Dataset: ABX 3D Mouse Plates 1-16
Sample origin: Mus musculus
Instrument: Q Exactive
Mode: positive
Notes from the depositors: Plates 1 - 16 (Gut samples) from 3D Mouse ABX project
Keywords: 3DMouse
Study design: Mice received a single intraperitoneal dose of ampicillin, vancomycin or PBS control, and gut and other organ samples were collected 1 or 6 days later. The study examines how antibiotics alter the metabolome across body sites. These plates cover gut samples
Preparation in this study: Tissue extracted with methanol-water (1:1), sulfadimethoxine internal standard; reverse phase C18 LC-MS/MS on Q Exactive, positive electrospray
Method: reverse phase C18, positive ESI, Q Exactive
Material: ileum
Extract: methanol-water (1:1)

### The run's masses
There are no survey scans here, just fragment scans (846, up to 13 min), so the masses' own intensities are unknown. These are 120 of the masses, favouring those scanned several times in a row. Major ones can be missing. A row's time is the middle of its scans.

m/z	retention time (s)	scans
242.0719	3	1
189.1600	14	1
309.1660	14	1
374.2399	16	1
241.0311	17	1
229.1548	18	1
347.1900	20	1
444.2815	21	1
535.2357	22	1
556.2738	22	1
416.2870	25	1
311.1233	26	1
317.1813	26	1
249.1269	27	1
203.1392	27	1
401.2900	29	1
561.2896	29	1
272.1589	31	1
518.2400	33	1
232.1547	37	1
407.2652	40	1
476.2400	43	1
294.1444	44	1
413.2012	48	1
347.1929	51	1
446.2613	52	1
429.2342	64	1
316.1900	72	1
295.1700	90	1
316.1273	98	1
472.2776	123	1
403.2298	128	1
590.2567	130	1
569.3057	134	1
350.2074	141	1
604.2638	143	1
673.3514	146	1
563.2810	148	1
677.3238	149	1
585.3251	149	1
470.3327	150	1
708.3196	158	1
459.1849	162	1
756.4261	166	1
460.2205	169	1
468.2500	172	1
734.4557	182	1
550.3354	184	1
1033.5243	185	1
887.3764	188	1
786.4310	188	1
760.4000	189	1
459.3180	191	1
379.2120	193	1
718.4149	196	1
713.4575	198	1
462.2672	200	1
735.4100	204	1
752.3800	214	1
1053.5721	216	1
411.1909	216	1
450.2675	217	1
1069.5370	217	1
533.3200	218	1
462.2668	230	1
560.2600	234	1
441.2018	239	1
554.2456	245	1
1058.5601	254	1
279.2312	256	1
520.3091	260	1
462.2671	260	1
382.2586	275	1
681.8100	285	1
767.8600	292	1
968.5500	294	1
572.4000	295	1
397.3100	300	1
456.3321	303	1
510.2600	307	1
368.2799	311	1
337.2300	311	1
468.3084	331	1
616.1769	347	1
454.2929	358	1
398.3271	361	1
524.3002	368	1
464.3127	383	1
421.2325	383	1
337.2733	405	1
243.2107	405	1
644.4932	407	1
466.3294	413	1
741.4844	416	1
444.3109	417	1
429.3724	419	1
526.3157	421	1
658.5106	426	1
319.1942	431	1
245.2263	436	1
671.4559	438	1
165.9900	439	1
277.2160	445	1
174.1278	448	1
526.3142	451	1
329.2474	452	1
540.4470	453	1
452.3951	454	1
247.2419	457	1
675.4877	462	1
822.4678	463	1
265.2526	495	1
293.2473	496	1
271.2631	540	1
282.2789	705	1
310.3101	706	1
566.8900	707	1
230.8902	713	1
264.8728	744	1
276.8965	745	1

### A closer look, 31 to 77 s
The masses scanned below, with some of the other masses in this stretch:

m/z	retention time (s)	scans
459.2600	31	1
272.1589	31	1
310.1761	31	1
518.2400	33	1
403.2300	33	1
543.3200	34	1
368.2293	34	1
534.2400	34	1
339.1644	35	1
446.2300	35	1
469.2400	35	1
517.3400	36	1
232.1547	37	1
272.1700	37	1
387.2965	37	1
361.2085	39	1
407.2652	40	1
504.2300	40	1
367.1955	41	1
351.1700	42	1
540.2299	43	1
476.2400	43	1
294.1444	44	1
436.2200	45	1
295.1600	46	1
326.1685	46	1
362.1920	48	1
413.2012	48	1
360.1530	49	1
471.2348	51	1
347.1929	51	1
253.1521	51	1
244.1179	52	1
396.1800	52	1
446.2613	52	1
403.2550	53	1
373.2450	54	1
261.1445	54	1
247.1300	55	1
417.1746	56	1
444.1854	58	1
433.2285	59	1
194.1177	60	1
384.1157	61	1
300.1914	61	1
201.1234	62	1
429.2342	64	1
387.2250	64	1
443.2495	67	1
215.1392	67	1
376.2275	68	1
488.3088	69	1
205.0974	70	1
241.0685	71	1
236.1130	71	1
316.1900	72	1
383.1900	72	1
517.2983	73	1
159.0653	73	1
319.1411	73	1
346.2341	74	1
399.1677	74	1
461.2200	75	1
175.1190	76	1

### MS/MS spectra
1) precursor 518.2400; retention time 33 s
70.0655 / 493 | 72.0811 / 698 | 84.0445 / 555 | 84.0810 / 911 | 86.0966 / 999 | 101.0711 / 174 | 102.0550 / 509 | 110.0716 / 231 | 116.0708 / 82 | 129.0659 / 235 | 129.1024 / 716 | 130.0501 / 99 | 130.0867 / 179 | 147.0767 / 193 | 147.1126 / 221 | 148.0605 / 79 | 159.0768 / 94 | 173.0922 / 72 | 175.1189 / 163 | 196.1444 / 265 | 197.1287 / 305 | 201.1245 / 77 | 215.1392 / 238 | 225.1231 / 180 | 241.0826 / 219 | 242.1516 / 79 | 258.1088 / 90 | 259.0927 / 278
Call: Fragments with one fitting formula: 173.0922 C7H13N2O3+, 159.0768 C6H11N2O3+, 147.1126 C6H15N2O2+, 147.0767 C5H11N2O3+, 130.0867 C6H12NO2+, 130.0501 C5H8NO3+, 129.0659 C5H9N2O2+, 116.0708 C5H10NO2+, 110.0716 C5H8N3+, 102.0550 C4H8NO2+, 101.0711 C4H9N2O+, 86.0966 C5H12N+, 84.0810 C5H10N+, 84.0445 C4H6NO+, 72.0811 C4H10N+, 70.0655 C4H8N+. Possible markers: 110.0716 (histidine immonium), 86.0966 (leucine or isoleucine immonium), 84.0810 (lysine or pipecolate immonium). Ranked ion formulas (unconfirmed): C28H32N5O5+ 0.10.

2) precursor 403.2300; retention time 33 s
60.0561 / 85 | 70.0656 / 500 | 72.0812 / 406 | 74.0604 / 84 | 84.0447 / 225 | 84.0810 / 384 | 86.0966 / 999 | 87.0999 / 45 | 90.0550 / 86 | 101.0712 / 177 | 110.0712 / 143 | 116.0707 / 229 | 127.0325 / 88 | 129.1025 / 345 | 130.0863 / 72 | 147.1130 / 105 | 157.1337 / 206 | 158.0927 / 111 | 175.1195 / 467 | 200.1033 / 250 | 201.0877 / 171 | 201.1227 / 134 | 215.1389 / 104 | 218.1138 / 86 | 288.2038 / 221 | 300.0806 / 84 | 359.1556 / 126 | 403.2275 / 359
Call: Likely formula C16H30N6O6 ([M+H]+, ion C16H31N6O6+). Estimated probability 0.97. Likely class: Polypeptides.
Possible structures for C16H30N6O6 [M+H]+ (probability): Asp-Ile-Arg, CCC(C)C(NC(=O)C(N)CC(=O)O)C(=O)NC(CCCN=C(N)N)C(=O)O, p=9%; aspartylleucylarginine, CC(C)CC(NC(=O)C(N)CC(=O)O)C(=O)NC(CCCN=C(N)N)C(=O)O, p=7%; not listed, p=84%
Fragment ions: 70.0656: C4H8N+; 72.0812: C4H10N+; 74.0604: C3H8NO+; 84.0447: C4H6NO+; 84.0810: C5H10N+; 86.0966: C5H12N+; 90.0550: C3H8NO2+; 101.0712: C4H9N2O+; 110.0712: C5H8N3+; 116.0707: C5H10NO2+; 130.0863: C6H12NO2+; 147.1130: C6H15N2O2+; 157.1337: C8H17N2O+; 158.0927: C6H12N3O2+; 175.1195: C6H15N4O2+; 200.1033: C8H14N3O3+; 201.1227: C9H17N2O3+; 215.1389: C10H19N2O3+ (C6H12N4O3 lost); 218.1138: C8H16N3O4+ (C8H15N3O2 lost); 288.2038: C12H26N5O3+ (C4H5NO3 lost); 403.2275: C16H31N6O6+ (precursor)

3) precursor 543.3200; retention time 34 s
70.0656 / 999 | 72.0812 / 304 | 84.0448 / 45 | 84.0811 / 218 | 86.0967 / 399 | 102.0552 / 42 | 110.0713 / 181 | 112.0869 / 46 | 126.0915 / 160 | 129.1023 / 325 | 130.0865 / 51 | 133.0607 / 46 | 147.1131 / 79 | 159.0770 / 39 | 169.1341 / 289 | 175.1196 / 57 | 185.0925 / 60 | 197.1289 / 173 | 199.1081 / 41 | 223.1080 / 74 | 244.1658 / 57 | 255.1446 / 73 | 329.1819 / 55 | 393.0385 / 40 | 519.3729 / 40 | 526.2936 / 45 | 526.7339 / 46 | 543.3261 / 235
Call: Fragments with one fitting formula: 169.1341 C9H17N2O+, 147.1131 C6H15N2O2+, 130.0865 C6H12NO2+, 126.0915 C7H12NO+, 110.0713 C5H8N3+, 86.0967 C5H12N+, 84.0811 C5H10N+, 72.0812 C4H10N+, 70.0656 C4H8N+. Possible markers: 110.0713 (histidine immonium), 86.0967 (leucine or isoleucine immonium), 84.0811 (lysine or pipecolate immonium). Ranked ion formulas (unconfirmed): C26H47N4O6S+ 0.15.

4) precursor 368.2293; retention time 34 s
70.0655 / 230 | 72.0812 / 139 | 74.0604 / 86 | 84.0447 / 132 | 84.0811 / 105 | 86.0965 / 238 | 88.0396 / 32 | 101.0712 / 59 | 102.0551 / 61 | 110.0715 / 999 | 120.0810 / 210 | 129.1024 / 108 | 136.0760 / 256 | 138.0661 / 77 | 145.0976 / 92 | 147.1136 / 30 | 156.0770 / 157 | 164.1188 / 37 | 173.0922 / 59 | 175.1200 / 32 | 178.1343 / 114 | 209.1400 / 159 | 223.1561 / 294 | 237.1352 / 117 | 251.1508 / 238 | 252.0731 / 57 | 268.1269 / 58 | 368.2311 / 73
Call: Tentatively CC(C)CC(N)C(=O)NC(Cc1cnc[nH]1)C(=O)NC(C(=O)O)C(C)C or a related isomer (C17H29N5O4, [M+H]+). Estimated probability 0.51.
Fragment ions: 70.0655: C4H8N+; 72.0812: C4H10N+; 74.0604: C3H8NO+; 84.0447: C4H6NO+; 84.0811: C5H10N+; 86.0965: C5H12N+; 101.0712: C4H9N2O+; 102.0551: C4H8NO2+; 110.0715: C5H8N3+; 120.0810: C8H10N+; 136.0760: C8H10NO+; 138.0661: C6H8N3O+; 145.0976: C6H13N2O2+; 156.0770: C6H10N3O2+; 173.0922: C7H13N2O3+ (C10H17N3O lost); 178.1343: C10H16N3+ (C7H14N2O4 lost); 209.1400: C10H17N4O+ (C7H13NO3 lost); 223.1561: C11H19N4O+ (C6H11NO3 lost); 237.1352: C11H17N4O2+ (C6H13NO2 lost); 251.1508: C12H19N4O2+ (C5H11NO2 lost); 368.2311: C17H30N5O4+ (precursor)

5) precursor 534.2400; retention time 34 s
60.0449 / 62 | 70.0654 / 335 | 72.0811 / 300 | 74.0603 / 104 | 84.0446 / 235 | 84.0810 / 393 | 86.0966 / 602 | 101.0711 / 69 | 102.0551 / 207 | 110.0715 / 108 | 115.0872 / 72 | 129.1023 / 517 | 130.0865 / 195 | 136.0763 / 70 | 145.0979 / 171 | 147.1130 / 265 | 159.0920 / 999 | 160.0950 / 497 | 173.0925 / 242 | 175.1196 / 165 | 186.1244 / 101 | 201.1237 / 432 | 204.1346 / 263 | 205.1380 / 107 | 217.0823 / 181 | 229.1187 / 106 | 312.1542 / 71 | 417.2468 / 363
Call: Likely formula C21H35N5O11 ([M+H]+, ion C21H36N5O11+). A better scan would help confirm this. Estimated probability 0.90.
Possible structures for C21H35N5O11 [M+H]+ (probability): CCC(C)C(NC(=O)C(N)CC(=O)O)C(=O)NC(C(=O)NC(C)C(=O)NC(CC(=O)O)C(=O)O)C(C)O (in silico), p=14%; CC(C)CC(NC(=O)C(N)CC(=O)O)C(=O)NC(C(=O)NC(C)C(=O)NC(CC(=O)O)C(=O)O)C(C)O, p=5%; not listed, p=81%
Fragment ions: 60.0449: C2H6NO+; 70.0654: C4H8N+; 72.0811: C4H10N+; 74.0603: C3H8NO+; 84.0446: C4H6NO+; 84.0810: C5H10N+; 86.0966: C5H12N+; 101.0711: C4H9N2O+; 102.0551: C4H8NO2+; 110.0715: C5H8N3+; 115.0872: C5H11N2O+; 130.0865: C6H12NO2+; 136.0763: C8H10NO+; 145.0979: C6H13N2O2+; 147.1130: C6H15N2O2+; 159.0920: C10H11N2+; 173.0925: C7H13N2O3+; 175.1196: C6H15N4O2+; 186.1244: C8H16N3O2+; 201.1237: C9H17N2O3+; 204.1346: C8H18N3O3+; 217.0823: C8H13N2O5+; 229.1187: C10H17N2O4+; 417.2468: C19H35N3O7+•

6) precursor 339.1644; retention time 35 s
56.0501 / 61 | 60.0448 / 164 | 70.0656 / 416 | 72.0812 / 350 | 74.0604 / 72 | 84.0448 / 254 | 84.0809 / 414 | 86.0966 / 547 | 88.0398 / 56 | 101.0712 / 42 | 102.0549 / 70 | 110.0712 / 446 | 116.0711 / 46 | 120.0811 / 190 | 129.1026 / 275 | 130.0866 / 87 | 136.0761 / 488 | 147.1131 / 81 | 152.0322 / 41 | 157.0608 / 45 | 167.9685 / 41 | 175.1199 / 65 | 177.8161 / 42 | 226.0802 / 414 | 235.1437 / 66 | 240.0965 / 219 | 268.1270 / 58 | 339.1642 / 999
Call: Tentative composition C13H24N4NaO5+. Estimated probability 0.53.
Fragment ions: 56.0501: C3H6N+; 60.0448: C2H6NO+; 70.0656: C4H8N+; 72.0812: C4H10N+; 74.0604: C3H8NO+; 84.0448: C4H6NO+; 84.0809: C5H10N+; 86.0966: C5H12N+; 88.0398: C3H6NO2+; 101.0712: C4H9N2O+; 102.0549: C4H8NO2+; 110.0712: C5H8N3+; 116.0711: C5H10NO2+; 120.0811: C8H10N+; 130.0866: C6H12NO2+; 136.0761: C8H10NO+; 147.1131: C6H15N2O2+ (C7H9N2NaO3 lost); 152.0322: C5H7NNaO3+ (C8H17N3O2 lost); 157.0608: C6H9N2O3+ (C7H15N2NaO2 lost); 226.0802: C7H13N3NaO4+ (C6H11NO lost); 240.0965: C8H15N3NaO4+ (C5H9NO lost); 268.1270: C10H19N3NaO4+ (C3H5NO lost); 339.1642: C13H24N4NaO5+ (precursor)

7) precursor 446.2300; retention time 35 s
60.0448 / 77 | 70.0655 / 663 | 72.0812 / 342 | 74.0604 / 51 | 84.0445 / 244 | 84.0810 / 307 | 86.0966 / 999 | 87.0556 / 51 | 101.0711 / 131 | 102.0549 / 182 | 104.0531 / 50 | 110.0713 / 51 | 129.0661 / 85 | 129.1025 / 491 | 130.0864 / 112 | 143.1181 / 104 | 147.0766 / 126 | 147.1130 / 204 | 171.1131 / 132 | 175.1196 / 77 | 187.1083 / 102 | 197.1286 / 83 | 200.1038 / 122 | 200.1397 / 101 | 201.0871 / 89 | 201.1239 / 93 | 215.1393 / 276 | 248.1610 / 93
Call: Fragments with one fitting formula: 171.1131 C8H15N2O2+, 147.1130 C6H15N2O2+, 147.0766 C5H11N2O3+, 143.1181 C7H15N2O+, 130.0864 C6H12NO2+, 129.0661 C5H9N2O2+, 110.0713 C5H8N3+, 102.0549 C4H8NO2+, 101.0711 C4H9N2O+, 87.0556 C3H7N2O+, 86.0966 C5H12N+, 84.0810 C5H10N+, 84.0445 C4H6NO+, 74.0604 C3H8NO+, 72.0812 C4H10N+, 70.0655 C4H8N+, 60.0448 C2H6NO+. Possible markers: 86.0966 (leucine or isoleucine immonium), 84.0810 (lysine or pipecolate immonium), 84.0445 (glutamate or glutamine fragment).

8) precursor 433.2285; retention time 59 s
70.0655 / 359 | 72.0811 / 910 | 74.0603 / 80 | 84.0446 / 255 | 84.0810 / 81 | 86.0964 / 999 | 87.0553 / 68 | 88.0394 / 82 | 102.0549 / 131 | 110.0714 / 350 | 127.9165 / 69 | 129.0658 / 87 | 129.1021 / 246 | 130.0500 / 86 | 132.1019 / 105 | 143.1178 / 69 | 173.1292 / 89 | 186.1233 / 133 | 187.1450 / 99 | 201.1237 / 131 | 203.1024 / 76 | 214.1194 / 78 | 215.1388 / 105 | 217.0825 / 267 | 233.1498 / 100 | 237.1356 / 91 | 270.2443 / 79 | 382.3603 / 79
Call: Likely formula C18H32N4O8 ([M+H]+, ion C18H33N4O8+). Estimated probability 0.84.
Fragment ions: 70.0655: C4H8N+; 72.0811: C4H10N+; 74.0603: C3H8NO+; 84.0446: C4H6NO+; 84.0810: C5H10N+; 86.0964: C5H12N+; 87.0553: C3H7N2O+; 88.0394: C3H6NO2+; 102.0549: C4H8NO2+; 110.0714: C5H8N3+; 129.0658: C5H9N2O2+; 130.0500: C5H8NO3+; 132.1019: C6H14NO2+; 143.1178: C7H15N2O+; 173.1292: C8H17N2O2+; 186.1233: C8H16N3O2+; 187.1450: C9H19N2O2+; 201.1237: C9H17N2O3+; 203.1024: C8H15N2O4+; 214.1194: C9H16N3O3+; 215.1388: C10H19N2O3+; 217.0825: C8H13N2O5+; 233.1498: C10H21N2O4+; 237.1356: C11H17N4O2+ (C7H16O6 lost)

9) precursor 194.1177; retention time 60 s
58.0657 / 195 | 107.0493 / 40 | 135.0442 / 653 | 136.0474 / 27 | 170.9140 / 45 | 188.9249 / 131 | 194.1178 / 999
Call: Tentatively (4-carboxyphenyl)methyl-trimethylazanium, C[N+](C)(C)Cc1ccc(C(=O)O)cc1 or a related isomer (C11H16NO2, [M]+). Estimated probability 0.51. Likely class: Benzene and substituted derivatives.
Possible structures for C11H16NO2 [M]+ (probability): (4-carboxyphenyl)methyl-trimethylazanium, C[N+](C)(C)Cc1ccc(C(=O)O)cc1, p=43%; (3-carboxyphenyl)methyl-trimethylazanium, C[N+](C)(C)Cc1cccc(C(=O)O)c1, p=3%; not listed, p=54%
Fragment ions: 58.0657: C3H8N+ (C8H8O2 lost); 107.0493: C7H7O+ (C4H9NO lost); 135.0442: C8H7O2+ (C3H9N lost); 194.1178: C11H16NO2+ (precursor)

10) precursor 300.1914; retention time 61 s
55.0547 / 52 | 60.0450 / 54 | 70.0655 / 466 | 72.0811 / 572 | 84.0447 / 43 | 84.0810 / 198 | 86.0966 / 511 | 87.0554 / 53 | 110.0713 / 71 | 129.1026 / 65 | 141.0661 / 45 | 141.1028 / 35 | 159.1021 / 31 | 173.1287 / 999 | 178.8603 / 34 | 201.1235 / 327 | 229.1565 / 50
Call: Tentative composition C14H26N3O4+. This ion alone may not settle the call. Estimated probability 0.89.
Fragment ions: 55.0547: C4H7+; 60.0450: C2H6NO+; 70.0655: C4H8N+; 72.0811: C4H10N+; 84.0447: C4H6NO+; 84.0810: C5H10N+; 86.0966: C5H12N+; 87.0554: C3H7N2O+; 110.0713: C5H8N3+ (C9H18O4 lost); 141.0661: C6H9N2O2+ (C8H17NO2 lost); 173.1287: C8H17N2O2+ (C6H9NO2 lost); 201.1235: C9H17N2O3+ (C5H9NO lost)

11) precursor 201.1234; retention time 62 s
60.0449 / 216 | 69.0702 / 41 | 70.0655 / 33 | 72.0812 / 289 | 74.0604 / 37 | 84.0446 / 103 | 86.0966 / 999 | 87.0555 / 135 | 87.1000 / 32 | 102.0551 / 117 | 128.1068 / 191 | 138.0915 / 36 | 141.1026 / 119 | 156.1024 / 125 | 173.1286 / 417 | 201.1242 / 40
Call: Likely formula C9H16N2O3 ([M+H]+, ion C9H17N2O3+). Estimated probability 0.87. Likely class: Carboxylic acids and derivatives.
Possible structures for C9H16N2O3 [M+H]+ (probability): Cyclo-(Ile-Ser), CCC(C)C1NC(=O)C(CO)NC1=O, p=29%; CC(C)CC1N=C(O)C(CO)N=C1O, p=19%; not listed, p=52%
Fragment ions: 60.0449: C2H6NO+ (C7H11NO2 lost); 69.0702: C5H9+ (C4H8N2O3 lost); 72.0812: C4H10N+ (C5H7NO3 lost); 84.0446: C4H6NO+ (C5H11NO2 lost); 86.0966: C5H12N+ (C4H5NO3 lost); 87.0555: C3H7N2O+ (C6H10O2 lost); 102.0551: C4H8NO2+ (C5H9NO lost); 128.1068: C7H14NO+ (C2H3NO2 lost); 141.1026: C7H13N2O+ (C2H4O2 lost); 156.1024: C8H14NO2+ (CH3NO lost); 173.1286: C8H17N2O2+ (CO lost); 201.1242: C9H17N2O3+ (precursor)

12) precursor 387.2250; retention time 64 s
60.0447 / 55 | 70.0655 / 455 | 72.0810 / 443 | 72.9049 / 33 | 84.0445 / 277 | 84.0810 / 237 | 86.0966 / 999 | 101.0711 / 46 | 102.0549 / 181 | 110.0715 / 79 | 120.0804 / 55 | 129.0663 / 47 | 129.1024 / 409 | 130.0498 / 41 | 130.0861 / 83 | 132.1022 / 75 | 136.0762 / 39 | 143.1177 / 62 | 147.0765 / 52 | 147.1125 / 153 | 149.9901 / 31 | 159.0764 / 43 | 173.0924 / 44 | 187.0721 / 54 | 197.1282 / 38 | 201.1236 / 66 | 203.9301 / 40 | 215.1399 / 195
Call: Fragments with one fitting formula: 147.1125 C6H15N2O2+, 147.0765 C5H11N2O3+, 132.1022 C6H14NO2+, 130.0861 C6H12NO2+, 120.0804 C8H10N+, 110.0715 C5H8N3+, 102.0549 C4H8NO2+, 86.0966 C5H12N+, 84.0810 C5H10N+, 84.0445 C4H6NO+, 72.0810 C4H10N+, 70.0655 C4H8N+, 60.0447 C2H6NO+. Possible markers: 86.0966 (leucine or isoleucine immonium), 84.0810 (lysine or pipecolate immonium), 84.0445 (glutamate or glutamine fragment).

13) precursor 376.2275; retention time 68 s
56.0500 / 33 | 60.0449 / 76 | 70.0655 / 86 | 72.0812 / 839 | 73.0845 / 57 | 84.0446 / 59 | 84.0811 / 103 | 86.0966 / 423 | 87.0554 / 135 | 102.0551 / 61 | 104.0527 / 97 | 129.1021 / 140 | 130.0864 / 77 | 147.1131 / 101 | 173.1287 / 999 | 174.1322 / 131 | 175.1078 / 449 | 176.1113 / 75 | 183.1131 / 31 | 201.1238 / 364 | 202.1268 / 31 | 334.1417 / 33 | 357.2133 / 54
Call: Likely formula C16H30N4O6 ([M+H]+, ion C16H31N4O6+). What was isolated is the M+1 isotope of that ion. Estimated probability 0.71.

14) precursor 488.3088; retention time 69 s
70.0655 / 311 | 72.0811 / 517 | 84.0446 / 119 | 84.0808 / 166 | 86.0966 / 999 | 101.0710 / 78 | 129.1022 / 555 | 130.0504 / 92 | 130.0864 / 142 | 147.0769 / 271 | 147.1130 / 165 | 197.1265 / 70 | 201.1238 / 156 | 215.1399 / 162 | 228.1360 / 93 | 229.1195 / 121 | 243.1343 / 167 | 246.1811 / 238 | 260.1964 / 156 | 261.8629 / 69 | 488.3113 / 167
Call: Tentative composition C22H42N5O7+. Estimated probability 0.86. Likely class: Polypeptides.
Fragment ions: 70.0655: C4H8N+; 72.0811: C4H10N+; 84.0446: C4H6NO+; 84.0808: C5H10N+; 86.0966: C5H12N+; 101.0710: C4H9N2O+; 130.0504: C5H8NO3+; 130.0864: C6H12NO2+; 147.0769: C5H11N2O3+; 147.1130: C6H15N2O2+; 201.1238: C9H17N2O3+; 215.1399: C10H19N2O3+; 229.1195: C10H17N2O4+; 243.1343: C11H19N2O4+; 246.1811: C11H24N3O3+; 260.1964: C12H26N3O3+; 488.3113: C22H42N5O7+ (precursor)

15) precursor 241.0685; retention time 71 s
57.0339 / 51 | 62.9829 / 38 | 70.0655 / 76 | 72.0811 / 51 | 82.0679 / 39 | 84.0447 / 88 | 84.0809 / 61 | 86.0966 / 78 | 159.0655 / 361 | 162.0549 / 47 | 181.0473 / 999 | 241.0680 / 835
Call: triacetin, CC(=O)OCC(COC(C)=O)OC(C)=O; C9H14O6, [M+Na]+. No standard was run. Estimated probability 0.92. Likely class: Glycerolipids.
Possible structures for C9H14O6 [M+Na]+ (probability): triacetin, CC(=O)OCC(COC(C)=O)OC(C)=O, p=92%; not listed, p=8%
Fragment ions: 57.0339: C3H5O+ (C6H9NaO5 lost); 159.0655: C7H11O4+ (C2H3NaO2 lost); 181.0473: C7H10NaO4+ (C2H4O2 lost); 241.0680: C9H14NaO6+ (precursor)

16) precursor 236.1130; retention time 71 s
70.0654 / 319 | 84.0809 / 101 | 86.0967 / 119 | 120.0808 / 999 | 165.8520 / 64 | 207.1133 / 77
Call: Elutes with scan 15, and the two masses fit one molecule, C9H14O6, as [M+Na]+ there and [M+NH4]+ here. The ion is then C9H18NO6+.
Possible structures for C9H17NO6 [M+H]+ (probability): CC(C)C(NC(=O)C(O)C(O)CO)C(=O)O (in silico), p=7%; CC(=O)OC(C)C(NC(C)C(O)O)C(=O)O, p=5%; O=C(O)C1CC(O)CN1CC(O)C(O)CO, p=3%; not listed, p=85%
Fragment ions: 70.0654: C4H8N+ (C5H10O6 lost); 84.0809: C5H10N+ (C4H8O6 lost); 86.0967: C5H12N+ (C4H6O6 lost); 120.0808: C8H10N+

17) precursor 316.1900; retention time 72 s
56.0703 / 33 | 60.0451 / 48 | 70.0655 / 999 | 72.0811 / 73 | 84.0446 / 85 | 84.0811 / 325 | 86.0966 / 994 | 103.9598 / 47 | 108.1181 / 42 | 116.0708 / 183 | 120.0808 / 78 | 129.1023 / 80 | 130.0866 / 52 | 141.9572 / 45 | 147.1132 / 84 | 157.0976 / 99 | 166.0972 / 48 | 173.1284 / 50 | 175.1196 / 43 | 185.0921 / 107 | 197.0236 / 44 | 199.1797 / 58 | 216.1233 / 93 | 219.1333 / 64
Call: Ranked ion formulas (unconfirmed): C19H26NO3+ 0.62. The first would be C19H25NO3 as [M+H]+. Under C19H26NO3+: peaks explained: 130.0866 C6H12NO2+, 120.0808 C8H10N+, 116.0708 C5H10NO2+, 86.0966 C5H12N+, 84.0811 C5H10N+, 84.0446 C4H6NO+, 72.0811 C4H10N+, 70.0655 C4H8N+, 60.0451 C2H6NO+.

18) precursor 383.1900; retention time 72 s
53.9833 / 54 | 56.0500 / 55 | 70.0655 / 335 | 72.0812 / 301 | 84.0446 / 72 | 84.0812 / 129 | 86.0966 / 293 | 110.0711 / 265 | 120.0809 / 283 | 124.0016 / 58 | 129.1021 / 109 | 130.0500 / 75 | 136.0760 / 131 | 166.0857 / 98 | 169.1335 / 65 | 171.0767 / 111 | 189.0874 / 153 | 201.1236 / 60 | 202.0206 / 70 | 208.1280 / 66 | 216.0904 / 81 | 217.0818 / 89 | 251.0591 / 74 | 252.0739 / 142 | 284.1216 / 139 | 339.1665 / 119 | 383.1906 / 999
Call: Likely formula C15H28N4O6 ([M+Na]+, ion C15H28N4NaO6+). This ion alone may not settle the call. Estimated probability 0.74.
Fragment ions: 56.0500: C3H6N+; 70.0655: C4H8N+; 72.0812: C4H10N+; 84.0446: C4H6NO+; 84.0812: C5H10N+; 86.0966: C5H12N+; 110.0711: C5H8N3+; 120.0809: C8H10N+; 130.0500: C5H8NO3+; 136.0760: C8H10NO+; 166.0857: C9H12NO2+; 169.1335: C9H17N2O+; 171.0767: C7H11N2O3+; 189.0874: C7H13N2O4+ (C8H15N2NaO2 lost); 201.1236: C9H17N2O3+ (C6H11N2NaO3 lost); 216.0904: C12H12N2O2+•; 217.0818: C8H13N2O5+ (C7H15N2NaO lost); 284.1216: C10H19N3NaO5+ (C5H9NO lost); 383.1906: C15H28N4NaO6+ (precursor)

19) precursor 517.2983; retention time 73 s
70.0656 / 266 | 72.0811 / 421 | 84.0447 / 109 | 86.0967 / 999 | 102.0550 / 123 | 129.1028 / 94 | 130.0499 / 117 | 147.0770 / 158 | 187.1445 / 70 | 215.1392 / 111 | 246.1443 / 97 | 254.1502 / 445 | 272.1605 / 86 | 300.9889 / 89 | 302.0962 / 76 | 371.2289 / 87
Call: Tentative composition C22H41N6O8+. Estimated probability 0.73. Likely class: Carboxylic acids and derivatives.
Fragment ions: 70.0656: C4H8N+; 72.0811: C4H10N+; 84.0447: C4H6NO+; 86.0967: C5H12N+; 102.0550: C4H8NO2+; 130.0499: C5H8NO3+; 147.0770: C5H11N2O3+; 187.1445: C9H19N2O2+; 215.1392: C10H19N2O3+; 246.1443: C10H20N3O4+; 254.1502: C12H20N3O3+; 272.1605: C12H22N3O4+; 371.2289: C17H31N4O5+ (C5H10N2O3 lost)

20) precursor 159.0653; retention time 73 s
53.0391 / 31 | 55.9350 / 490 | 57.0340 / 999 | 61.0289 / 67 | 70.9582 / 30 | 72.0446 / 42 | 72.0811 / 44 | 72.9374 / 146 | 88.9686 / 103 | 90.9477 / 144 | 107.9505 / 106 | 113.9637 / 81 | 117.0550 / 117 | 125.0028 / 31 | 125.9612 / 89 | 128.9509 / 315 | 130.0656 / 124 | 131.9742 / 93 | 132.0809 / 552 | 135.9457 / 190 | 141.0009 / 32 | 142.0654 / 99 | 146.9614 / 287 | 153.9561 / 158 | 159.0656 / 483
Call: Tentative composition C7H11O4+. Possibly formed in the source.

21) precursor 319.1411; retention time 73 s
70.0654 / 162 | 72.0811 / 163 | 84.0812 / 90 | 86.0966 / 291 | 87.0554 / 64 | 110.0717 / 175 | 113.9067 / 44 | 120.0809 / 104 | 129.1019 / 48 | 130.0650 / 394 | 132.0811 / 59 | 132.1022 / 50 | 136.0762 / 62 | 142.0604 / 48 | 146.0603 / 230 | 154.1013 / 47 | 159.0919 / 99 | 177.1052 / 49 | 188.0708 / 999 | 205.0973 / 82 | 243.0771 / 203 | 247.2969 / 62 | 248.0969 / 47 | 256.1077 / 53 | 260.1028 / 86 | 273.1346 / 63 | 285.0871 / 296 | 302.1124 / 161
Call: [M+H]+ of C15H18N4O4; probably Asn-Trp, NC(=O)CC(N)C(=O)NC(Cc1c[nH]c2ccccc12)C(=O)O or a near isomer. Estimated probability 0.73. Likely class: Carboxylic acids and derivatives.
Fragment ions: 70.0654: C4H8N+; 72.0811: C4H10N+; 84.0812: C5H10N+; 86.0966: C5H12N+; 87.0554: C3H7N2O+; 110.0717: C5H8N3+; 120.0809: C8H10N+ (C7H9N3O4 lost); 130.0650: C9H8N+ (C6H11N3O4 lost); 132.0811: C9H10N+ (C6H9N3O4 lost); 132.1022: C6H14NO2+ (C9H5N3O2 lost); 136.0762: C8H10NO+ (C7H9N3O3 lost); 142.0604: C5H8N3O2+ (C10H11NO2 lost); 146.0603: C9H8NO+ (C6H11N3O3 lost); 159.0919: C10H11N2+ (C5H8N2O4 lost); 188.0708: C11H10NO2+ (C4H9N3O2 lost); 205.0973: C11H13N2O2+ (C4H6N2O2 lost); 243.0771: C13H11N2O3+ (C2H8N2O lost); 256.1077: C14H14N3O2+ (CH5NO2 lost); 260.1028: C13H14N3O3+ (C2H5NO lost); 273.1346: C14H17N4O2+ (CH2O2 lost)

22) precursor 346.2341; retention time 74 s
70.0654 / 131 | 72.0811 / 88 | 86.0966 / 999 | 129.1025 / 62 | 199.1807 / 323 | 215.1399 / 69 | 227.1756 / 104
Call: Tentatively Leu-Leu-Thr, CC(C)CC(N)C(=O)NC(CC(C)C)C(=O)NC(C(=O)O)C(C)O or a related isomer (C16H31N3O5, [M+H]+). Estimated probability 0.51. Likely class: Polypeptides.
Fragment ions: 70.0654: C4H8N+; 72.0811: C4H10N+; 86.0966: C5H12N+; 199.1807: C11H23N2O+ (C5H9NO4 lost); 215.1399: C10H19N2O3+ (C6H13NO2 lost); 227.1756: C12H23N2O2+ (C4H9NO3 lost)

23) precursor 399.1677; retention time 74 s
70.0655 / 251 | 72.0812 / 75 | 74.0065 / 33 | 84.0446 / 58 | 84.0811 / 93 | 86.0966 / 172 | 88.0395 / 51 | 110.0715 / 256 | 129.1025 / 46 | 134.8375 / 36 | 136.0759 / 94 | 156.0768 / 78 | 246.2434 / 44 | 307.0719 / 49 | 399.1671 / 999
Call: Fragments with one fitting formula: 156.0768 C6H10N3O2+, 136.0759 C8H10NO+, 110.0715 C5H8N3+, 88.0395 C3H6NO2+, 86.0966 C5H12N+, 84.0811 C5H10N+, 84.0446 C4H6NO+, 72.0812 C4H10N+, 70.0655 C4H8N+. Possible markers: 136.0759 (tyrosine immonium), 110.0715 (histidine immonium), 86.0966 (leucine or isoleucine immonium).

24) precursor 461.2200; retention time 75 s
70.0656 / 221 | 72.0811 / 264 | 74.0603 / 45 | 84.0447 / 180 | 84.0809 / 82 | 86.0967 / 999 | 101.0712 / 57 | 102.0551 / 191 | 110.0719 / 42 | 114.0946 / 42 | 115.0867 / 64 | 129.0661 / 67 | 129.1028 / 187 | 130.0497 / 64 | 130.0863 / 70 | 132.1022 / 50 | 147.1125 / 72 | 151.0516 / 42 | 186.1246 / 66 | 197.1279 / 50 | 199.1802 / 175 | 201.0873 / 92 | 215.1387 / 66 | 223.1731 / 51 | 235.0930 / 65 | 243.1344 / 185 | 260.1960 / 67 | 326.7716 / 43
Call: Fragments with one fitting formula: 147.1125 C6H15N2O2+, 130.0863 C6H12NO2+, 130.0497 C5H8NO3+, 129.0661 C5H9N2O2+, 115.0867 C5H11N2O+, 102.0551 C4H8NO2+, 101.0712 C4H9N2O+, 86.0967 C5H12N+, 84.0809 C5H10N+, 84.0447 C4H6NO+, 72.0811 C4H10N+, 70.0656 C4H8N+. Possible markers: 86.0967 (leucine or isoleucine immonium), 84.0447 (glutamate or glutamine fragment), 70.0656 (proline immonium).

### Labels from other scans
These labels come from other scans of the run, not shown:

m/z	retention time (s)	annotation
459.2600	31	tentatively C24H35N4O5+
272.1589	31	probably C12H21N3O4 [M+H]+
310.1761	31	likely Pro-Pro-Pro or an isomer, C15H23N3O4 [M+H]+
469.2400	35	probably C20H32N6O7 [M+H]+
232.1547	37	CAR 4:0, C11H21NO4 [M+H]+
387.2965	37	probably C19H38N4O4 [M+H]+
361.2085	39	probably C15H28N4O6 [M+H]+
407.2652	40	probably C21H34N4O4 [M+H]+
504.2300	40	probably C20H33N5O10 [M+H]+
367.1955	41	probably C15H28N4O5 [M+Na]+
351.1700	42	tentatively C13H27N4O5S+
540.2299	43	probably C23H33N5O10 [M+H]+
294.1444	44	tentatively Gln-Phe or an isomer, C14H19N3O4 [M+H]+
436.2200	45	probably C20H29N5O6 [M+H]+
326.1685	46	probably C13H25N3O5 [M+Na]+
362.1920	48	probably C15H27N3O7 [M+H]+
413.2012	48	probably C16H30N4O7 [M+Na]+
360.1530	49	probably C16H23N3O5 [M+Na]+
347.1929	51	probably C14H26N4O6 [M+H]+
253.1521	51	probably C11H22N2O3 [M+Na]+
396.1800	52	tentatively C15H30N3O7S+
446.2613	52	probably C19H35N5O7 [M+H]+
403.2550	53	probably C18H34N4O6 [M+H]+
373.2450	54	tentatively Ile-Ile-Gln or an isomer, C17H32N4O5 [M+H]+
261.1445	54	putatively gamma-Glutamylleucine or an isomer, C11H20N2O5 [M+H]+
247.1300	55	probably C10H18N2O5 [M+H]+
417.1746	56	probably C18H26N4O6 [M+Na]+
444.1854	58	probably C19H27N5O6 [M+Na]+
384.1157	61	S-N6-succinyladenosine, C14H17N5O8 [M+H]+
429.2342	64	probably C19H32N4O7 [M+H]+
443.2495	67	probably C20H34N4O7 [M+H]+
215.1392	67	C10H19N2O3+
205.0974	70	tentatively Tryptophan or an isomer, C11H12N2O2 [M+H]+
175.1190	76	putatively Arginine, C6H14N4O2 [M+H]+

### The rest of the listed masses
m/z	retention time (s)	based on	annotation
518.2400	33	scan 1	unlabelled
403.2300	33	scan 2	probably C16H30N6O6 [M+H]+
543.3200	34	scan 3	unlabelled
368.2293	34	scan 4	tentatively CC(C)CC(N)C(=O)NC(Cc1cnc[nH]1)C(=O)NC(C(=O)O)C(C)C or an isomer, C17H29N5O4 [M+H]+
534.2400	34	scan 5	probably C21H35N5O11 [M+H]+
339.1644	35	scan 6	tentatively C13H24N4NaO5+
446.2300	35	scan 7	unlabelled
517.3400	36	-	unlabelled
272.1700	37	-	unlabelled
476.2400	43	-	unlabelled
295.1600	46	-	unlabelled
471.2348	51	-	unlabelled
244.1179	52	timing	probably [M+H-NH3]+ of the molecule that gives 261.1445 (putatively gamma-Glutamylleucine or an isomer)
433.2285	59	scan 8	probably C18H32N4O8 [M+H]+
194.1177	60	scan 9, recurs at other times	tentatively (4-carboxyphenyl)methyl-trimethylazanium or an isomer, C11H16NO2 [M]+, usually a lab contaminant (perhaps background, or a peak's tail)
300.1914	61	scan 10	tentatively C14H26N3O4+
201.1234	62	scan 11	probably C9H16N2O3 [M+H]+
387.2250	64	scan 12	unlabelled
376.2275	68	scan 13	perhaps an isotope peak of C16H31N4O6+
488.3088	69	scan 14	tentatively C22H42N5O7+
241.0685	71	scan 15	triacetin, C9H14O6 [M+Na]+
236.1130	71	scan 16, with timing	probably [M+NH4]+ of the molecule that gives 241.0685 (triacetin)
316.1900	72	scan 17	unlabelled
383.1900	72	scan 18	probably C15H28N4O6 [M+Na]+
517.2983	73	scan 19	tentatively C22H41N6O8+
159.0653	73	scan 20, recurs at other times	tentatively C7H11O4+ (perhaps background, or a peak's tail)
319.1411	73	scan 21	likely Asn-Trp or an isomer, C15H18N4O4 [M+H]+
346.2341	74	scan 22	tentatively Leu-Leu-Thr or an isomer, C16H31N3O5 [M+H]+
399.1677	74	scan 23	unlabelled
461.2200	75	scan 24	unlabelled

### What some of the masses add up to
- At 54 s, 2 masses probably come from one molecule, putatively gamma-Glutamylleucine or an isomer (C11H20N2O5): 261.1445 [M+H]+ and 244.1179 [M+H-NH3]+.
- At 71 s, 2 masses probably come from one molecule, triacetin (C9H14O6): 241.0685 [M+Na]+ and 236.1130 [M+NH4]+.